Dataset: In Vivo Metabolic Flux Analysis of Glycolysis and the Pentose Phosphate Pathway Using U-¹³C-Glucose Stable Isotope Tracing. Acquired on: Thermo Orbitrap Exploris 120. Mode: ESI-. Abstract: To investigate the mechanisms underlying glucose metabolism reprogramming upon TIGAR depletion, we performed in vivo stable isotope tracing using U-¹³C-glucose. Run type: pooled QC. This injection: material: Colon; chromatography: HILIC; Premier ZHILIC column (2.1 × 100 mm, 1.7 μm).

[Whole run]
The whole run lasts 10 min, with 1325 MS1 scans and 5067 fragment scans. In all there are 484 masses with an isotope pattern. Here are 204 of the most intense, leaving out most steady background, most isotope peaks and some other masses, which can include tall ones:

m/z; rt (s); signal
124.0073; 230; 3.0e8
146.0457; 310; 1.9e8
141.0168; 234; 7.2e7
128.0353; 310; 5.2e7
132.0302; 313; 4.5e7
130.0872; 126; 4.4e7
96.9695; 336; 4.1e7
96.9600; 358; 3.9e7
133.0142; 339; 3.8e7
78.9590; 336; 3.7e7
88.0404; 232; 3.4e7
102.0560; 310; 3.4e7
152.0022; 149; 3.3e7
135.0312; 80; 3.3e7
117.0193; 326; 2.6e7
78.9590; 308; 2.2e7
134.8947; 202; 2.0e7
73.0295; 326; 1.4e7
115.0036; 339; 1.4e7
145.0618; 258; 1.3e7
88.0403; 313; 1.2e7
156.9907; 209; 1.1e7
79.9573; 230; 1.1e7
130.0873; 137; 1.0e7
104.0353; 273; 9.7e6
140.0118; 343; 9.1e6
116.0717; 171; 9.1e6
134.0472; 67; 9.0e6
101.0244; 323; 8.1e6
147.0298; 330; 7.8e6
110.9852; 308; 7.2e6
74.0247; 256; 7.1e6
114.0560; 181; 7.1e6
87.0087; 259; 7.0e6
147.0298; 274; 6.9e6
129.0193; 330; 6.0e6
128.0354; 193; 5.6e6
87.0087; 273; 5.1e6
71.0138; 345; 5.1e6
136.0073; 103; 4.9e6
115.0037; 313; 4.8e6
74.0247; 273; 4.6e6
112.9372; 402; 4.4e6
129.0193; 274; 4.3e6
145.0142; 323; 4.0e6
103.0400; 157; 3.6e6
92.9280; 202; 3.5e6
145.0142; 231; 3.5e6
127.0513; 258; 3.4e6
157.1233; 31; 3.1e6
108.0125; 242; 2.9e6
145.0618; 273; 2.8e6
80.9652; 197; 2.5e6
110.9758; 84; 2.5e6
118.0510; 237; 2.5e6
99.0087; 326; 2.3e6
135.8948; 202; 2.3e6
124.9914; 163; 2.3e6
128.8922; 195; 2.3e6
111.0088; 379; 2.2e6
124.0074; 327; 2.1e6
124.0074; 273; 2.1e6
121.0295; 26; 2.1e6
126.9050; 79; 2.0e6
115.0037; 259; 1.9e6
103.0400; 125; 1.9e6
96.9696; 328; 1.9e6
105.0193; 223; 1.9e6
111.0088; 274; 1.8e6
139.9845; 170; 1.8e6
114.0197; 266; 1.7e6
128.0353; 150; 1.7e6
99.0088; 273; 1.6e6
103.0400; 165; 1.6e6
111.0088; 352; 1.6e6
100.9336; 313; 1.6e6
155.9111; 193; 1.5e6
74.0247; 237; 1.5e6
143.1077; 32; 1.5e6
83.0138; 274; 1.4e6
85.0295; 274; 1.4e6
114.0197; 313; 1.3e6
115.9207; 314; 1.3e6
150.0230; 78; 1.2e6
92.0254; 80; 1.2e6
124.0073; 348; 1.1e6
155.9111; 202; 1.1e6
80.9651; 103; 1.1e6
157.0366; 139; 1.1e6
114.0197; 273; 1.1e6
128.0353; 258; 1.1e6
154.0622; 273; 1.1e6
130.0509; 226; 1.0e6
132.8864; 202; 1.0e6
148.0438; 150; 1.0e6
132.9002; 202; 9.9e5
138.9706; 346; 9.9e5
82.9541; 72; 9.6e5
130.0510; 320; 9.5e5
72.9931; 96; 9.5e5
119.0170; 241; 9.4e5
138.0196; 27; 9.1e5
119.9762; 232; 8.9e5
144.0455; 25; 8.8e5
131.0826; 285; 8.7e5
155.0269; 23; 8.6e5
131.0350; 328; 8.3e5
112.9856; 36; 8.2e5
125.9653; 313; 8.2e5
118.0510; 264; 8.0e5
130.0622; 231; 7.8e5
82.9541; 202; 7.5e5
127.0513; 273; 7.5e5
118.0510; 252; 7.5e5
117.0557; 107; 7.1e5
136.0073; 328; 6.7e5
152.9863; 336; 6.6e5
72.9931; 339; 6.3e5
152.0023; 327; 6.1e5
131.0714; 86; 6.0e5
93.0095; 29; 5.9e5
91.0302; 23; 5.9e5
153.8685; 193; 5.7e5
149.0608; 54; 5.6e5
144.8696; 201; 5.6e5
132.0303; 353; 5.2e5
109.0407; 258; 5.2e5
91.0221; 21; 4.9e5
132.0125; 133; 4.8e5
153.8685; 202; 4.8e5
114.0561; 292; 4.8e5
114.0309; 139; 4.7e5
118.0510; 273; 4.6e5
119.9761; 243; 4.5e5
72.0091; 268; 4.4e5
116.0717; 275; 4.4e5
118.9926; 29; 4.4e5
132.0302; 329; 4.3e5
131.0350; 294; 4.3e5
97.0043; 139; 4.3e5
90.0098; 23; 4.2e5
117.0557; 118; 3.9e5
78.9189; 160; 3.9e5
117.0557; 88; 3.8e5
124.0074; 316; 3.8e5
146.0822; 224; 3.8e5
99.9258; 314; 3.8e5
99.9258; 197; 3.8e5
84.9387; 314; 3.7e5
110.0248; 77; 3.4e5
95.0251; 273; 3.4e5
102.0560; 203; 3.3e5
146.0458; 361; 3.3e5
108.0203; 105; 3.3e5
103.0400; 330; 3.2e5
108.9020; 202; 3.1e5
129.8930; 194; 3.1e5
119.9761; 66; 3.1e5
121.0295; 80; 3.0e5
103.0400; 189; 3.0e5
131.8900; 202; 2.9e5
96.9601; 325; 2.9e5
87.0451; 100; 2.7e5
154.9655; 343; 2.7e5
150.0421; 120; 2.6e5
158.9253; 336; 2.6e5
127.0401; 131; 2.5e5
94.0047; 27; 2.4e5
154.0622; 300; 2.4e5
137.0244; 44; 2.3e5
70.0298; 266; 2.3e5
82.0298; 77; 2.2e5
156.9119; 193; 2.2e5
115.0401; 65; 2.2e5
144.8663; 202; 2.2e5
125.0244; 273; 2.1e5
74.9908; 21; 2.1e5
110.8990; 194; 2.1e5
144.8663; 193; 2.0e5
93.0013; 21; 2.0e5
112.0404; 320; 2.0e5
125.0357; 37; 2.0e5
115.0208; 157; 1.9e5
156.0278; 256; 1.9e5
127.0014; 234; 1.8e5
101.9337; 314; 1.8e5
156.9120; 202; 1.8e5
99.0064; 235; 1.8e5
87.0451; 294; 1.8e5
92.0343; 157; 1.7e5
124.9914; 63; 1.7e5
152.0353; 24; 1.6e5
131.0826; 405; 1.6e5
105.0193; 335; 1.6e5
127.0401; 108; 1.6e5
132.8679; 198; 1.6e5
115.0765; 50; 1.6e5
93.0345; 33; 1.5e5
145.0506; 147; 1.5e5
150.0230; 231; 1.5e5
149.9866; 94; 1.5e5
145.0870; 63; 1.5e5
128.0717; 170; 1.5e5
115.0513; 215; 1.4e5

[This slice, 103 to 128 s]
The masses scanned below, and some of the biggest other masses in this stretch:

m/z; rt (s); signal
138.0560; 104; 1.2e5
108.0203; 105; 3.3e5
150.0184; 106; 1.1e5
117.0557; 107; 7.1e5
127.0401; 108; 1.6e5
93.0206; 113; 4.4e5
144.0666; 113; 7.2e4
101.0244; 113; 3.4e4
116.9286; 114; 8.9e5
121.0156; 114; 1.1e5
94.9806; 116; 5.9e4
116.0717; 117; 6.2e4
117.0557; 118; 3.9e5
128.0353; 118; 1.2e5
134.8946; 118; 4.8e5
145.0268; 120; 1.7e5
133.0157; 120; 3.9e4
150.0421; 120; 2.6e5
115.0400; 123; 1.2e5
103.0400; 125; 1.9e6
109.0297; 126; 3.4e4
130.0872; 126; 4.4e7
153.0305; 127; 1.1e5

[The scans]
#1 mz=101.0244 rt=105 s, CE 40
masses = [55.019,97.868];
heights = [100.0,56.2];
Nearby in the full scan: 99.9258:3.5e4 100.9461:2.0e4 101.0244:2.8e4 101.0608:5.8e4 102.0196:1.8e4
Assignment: The ion is C4H5O3-. A better scan would help confirm this. Confidence 0.98. The spectrum may be mixed.
Peaks: m/z 55.019 C3H3O- loss of CH2O2

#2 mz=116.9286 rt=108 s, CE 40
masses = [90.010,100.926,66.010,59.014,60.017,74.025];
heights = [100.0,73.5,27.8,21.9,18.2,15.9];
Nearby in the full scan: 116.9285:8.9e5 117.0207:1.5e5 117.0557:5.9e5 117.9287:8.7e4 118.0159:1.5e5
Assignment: Formula: undetermined. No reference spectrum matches.

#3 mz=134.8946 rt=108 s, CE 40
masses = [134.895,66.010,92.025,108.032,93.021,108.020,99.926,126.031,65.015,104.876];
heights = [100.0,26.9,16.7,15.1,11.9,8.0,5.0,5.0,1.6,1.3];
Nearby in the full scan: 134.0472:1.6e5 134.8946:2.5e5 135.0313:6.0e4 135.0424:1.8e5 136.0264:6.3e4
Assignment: Formula: undetermined. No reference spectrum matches. The spectrum may be mixed.

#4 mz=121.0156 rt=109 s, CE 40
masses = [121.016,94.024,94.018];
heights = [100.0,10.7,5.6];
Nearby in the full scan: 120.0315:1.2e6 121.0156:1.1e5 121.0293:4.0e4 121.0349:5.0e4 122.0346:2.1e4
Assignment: Best ion formula, uncertain: C4HN4O-. A better scan would help confirm this.

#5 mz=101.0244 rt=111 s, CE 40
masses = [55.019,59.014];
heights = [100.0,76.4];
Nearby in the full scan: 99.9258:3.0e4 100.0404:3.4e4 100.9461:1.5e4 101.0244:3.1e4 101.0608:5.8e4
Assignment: The ion is C4H5O3-. Confidence 1.00.
Peaks: m/z 55.019 C3H3O- loss of CH2O2; m/z 59.014 C2H3O2- loss of C2H2O

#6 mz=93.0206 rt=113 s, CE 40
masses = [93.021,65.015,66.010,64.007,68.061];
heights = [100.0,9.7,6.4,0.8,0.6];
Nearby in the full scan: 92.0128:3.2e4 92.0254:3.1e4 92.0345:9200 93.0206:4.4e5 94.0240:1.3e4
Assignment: Ion C3HN4-, likely [M-H]- of C3H2N4; structure open.

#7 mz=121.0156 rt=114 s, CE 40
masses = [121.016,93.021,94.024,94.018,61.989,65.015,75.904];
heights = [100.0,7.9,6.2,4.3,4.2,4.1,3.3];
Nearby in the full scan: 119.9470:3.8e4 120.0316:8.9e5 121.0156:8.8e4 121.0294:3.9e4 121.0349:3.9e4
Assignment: Best ion formula, uncertain: C4HN4O-. The spectrum may be mixed.

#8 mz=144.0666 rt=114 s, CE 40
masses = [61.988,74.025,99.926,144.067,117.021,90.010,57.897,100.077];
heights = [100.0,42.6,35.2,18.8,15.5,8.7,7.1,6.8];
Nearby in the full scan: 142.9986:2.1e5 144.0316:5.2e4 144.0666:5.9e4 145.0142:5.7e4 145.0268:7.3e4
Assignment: The ion is C6H10NO3-. Confidence 0.98.
Peaks: m/z 74.025 C2H4NO2- loss of C4H6O; m/z 100.077 C5H10NO- loss of CO2; m/z 144.067 C6H10NO3- precursor

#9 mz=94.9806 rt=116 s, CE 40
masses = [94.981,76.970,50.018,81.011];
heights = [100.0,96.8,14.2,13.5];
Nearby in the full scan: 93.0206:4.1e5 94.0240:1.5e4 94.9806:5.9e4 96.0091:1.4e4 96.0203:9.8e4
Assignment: Best ion formula, uncertain: CH3O3S-. Possibly formed in the source. Confidence 0.83.
Peaks: m/z 76.970 CHO2S- loss of H2O; m/z 94.981 CH3O3S- precursor

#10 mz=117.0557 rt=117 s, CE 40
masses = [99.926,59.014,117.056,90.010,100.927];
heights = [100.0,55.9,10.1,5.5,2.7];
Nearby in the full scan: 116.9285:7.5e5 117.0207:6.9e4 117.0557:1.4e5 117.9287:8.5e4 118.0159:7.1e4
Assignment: The ion is C5H9O3-. The spectrum may be mixed.

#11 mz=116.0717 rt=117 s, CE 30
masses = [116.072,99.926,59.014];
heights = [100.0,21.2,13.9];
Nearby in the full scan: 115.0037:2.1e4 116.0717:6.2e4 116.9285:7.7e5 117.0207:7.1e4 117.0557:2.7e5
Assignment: The ion is C5H10NO2-. A better scan would help confirm this.

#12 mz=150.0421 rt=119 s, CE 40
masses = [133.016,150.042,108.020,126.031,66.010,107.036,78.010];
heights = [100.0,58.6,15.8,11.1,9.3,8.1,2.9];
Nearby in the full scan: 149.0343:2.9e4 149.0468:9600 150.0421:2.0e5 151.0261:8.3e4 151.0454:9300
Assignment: Level 2: guanine | C5H5N5O | [M-H]- | Nc1nc(=O)c2[nH]cnc2[nH]1. (Organoheterocyclic compounds > Imidazopyrimidines).
Peaks: m/z 78.010 C3N3- loss of C2H4N2O; m/z 107.036 C4H3N4- loss of HNCO; m/z 108.020 C4H2N3O- loss of CH2N2; m/z 150.042 C5H4N5O- precursor

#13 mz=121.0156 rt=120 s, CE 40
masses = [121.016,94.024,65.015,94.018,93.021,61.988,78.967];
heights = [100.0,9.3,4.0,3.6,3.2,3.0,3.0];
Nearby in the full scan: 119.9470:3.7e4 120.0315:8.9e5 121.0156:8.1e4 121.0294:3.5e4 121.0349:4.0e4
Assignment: Best ion formula, uncertain: C4HN4O-. The spectrum may be mixed.

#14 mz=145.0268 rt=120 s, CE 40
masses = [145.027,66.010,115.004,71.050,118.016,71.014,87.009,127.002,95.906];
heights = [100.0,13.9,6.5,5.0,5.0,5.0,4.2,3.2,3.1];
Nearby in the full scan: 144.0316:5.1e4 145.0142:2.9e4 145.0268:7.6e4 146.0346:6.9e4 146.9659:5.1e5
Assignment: Best ion formula, uncertain: C5HN6-. A better scan would help confirm this. The spectrum may be mixed.

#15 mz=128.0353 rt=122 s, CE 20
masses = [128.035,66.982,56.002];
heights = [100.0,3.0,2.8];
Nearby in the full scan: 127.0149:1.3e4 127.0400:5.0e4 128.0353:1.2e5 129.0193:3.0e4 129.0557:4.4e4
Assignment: The ion is C5H6NO3-. A better scan would help confirm this.

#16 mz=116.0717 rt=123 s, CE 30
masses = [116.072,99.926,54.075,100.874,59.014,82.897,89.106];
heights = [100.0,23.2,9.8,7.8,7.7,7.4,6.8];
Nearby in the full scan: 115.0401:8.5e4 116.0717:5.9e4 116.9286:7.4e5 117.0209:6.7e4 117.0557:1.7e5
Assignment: Ion C5H10NO2-, likely [M-H]- of C5H11NO2; structure open.

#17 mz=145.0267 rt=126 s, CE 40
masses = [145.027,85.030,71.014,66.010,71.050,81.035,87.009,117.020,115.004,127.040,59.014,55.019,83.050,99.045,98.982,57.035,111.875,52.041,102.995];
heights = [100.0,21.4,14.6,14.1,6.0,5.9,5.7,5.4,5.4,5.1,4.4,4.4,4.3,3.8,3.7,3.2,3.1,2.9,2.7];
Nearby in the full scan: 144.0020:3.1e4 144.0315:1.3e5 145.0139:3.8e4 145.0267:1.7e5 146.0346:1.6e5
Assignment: Best ion formula, uncertain: C5HN6-. A better scan would help confirm this.

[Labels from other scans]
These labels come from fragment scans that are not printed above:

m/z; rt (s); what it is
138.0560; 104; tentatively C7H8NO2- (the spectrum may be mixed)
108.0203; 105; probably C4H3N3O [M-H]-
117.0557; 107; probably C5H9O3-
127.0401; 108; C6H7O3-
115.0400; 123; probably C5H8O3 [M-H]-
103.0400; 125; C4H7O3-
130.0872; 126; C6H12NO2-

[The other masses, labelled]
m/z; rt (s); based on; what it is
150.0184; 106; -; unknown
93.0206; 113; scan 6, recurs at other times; probably C3H2N4 [M-H]- (perhaps background, or a peak's tail)
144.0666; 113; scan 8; C6H10NO3-
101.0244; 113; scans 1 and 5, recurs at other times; probably C4H5O3- (the spectrum may be mixed) (perhaps background, or a peak's tail)
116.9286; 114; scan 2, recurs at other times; unknown (perhaps background, or a peak's tail)
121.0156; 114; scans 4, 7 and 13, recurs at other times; tentatively C4HN4O- (perhaps background, or a peak's tail)
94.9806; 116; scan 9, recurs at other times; tentatively CH3O3S- (perhaps background, or a peak's tail)
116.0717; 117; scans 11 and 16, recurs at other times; probably C5H11NO2 [M-H]- (perhaps background, or a peak's tail)
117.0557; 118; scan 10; probably C5H9O3- (the spectrum may be mixed)
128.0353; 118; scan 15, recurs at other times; probably C5H6NO3- (perhaps background, or a peak's tail)
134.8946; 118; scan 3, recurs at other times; unknown (perhaps background, or a peak's tail)
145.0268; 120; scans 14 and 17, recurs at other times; tentatively C5HN6- (the spectrum may be mixed) (perhaps background, or a peak's tail)
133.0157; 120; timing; probably an in-source fragment of the molecule that gives 150.0421 (putatively guanine)
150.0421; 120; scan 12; putatively guanine, C5H5N5O [M-H]-
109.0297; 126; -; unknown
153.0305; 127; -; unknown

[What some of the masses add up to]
- At 120 s, 2 masses probably come from one molecule, putatively guanine (C5H5N5O): 150.0421 [M-H]- and 133.0157 fragment.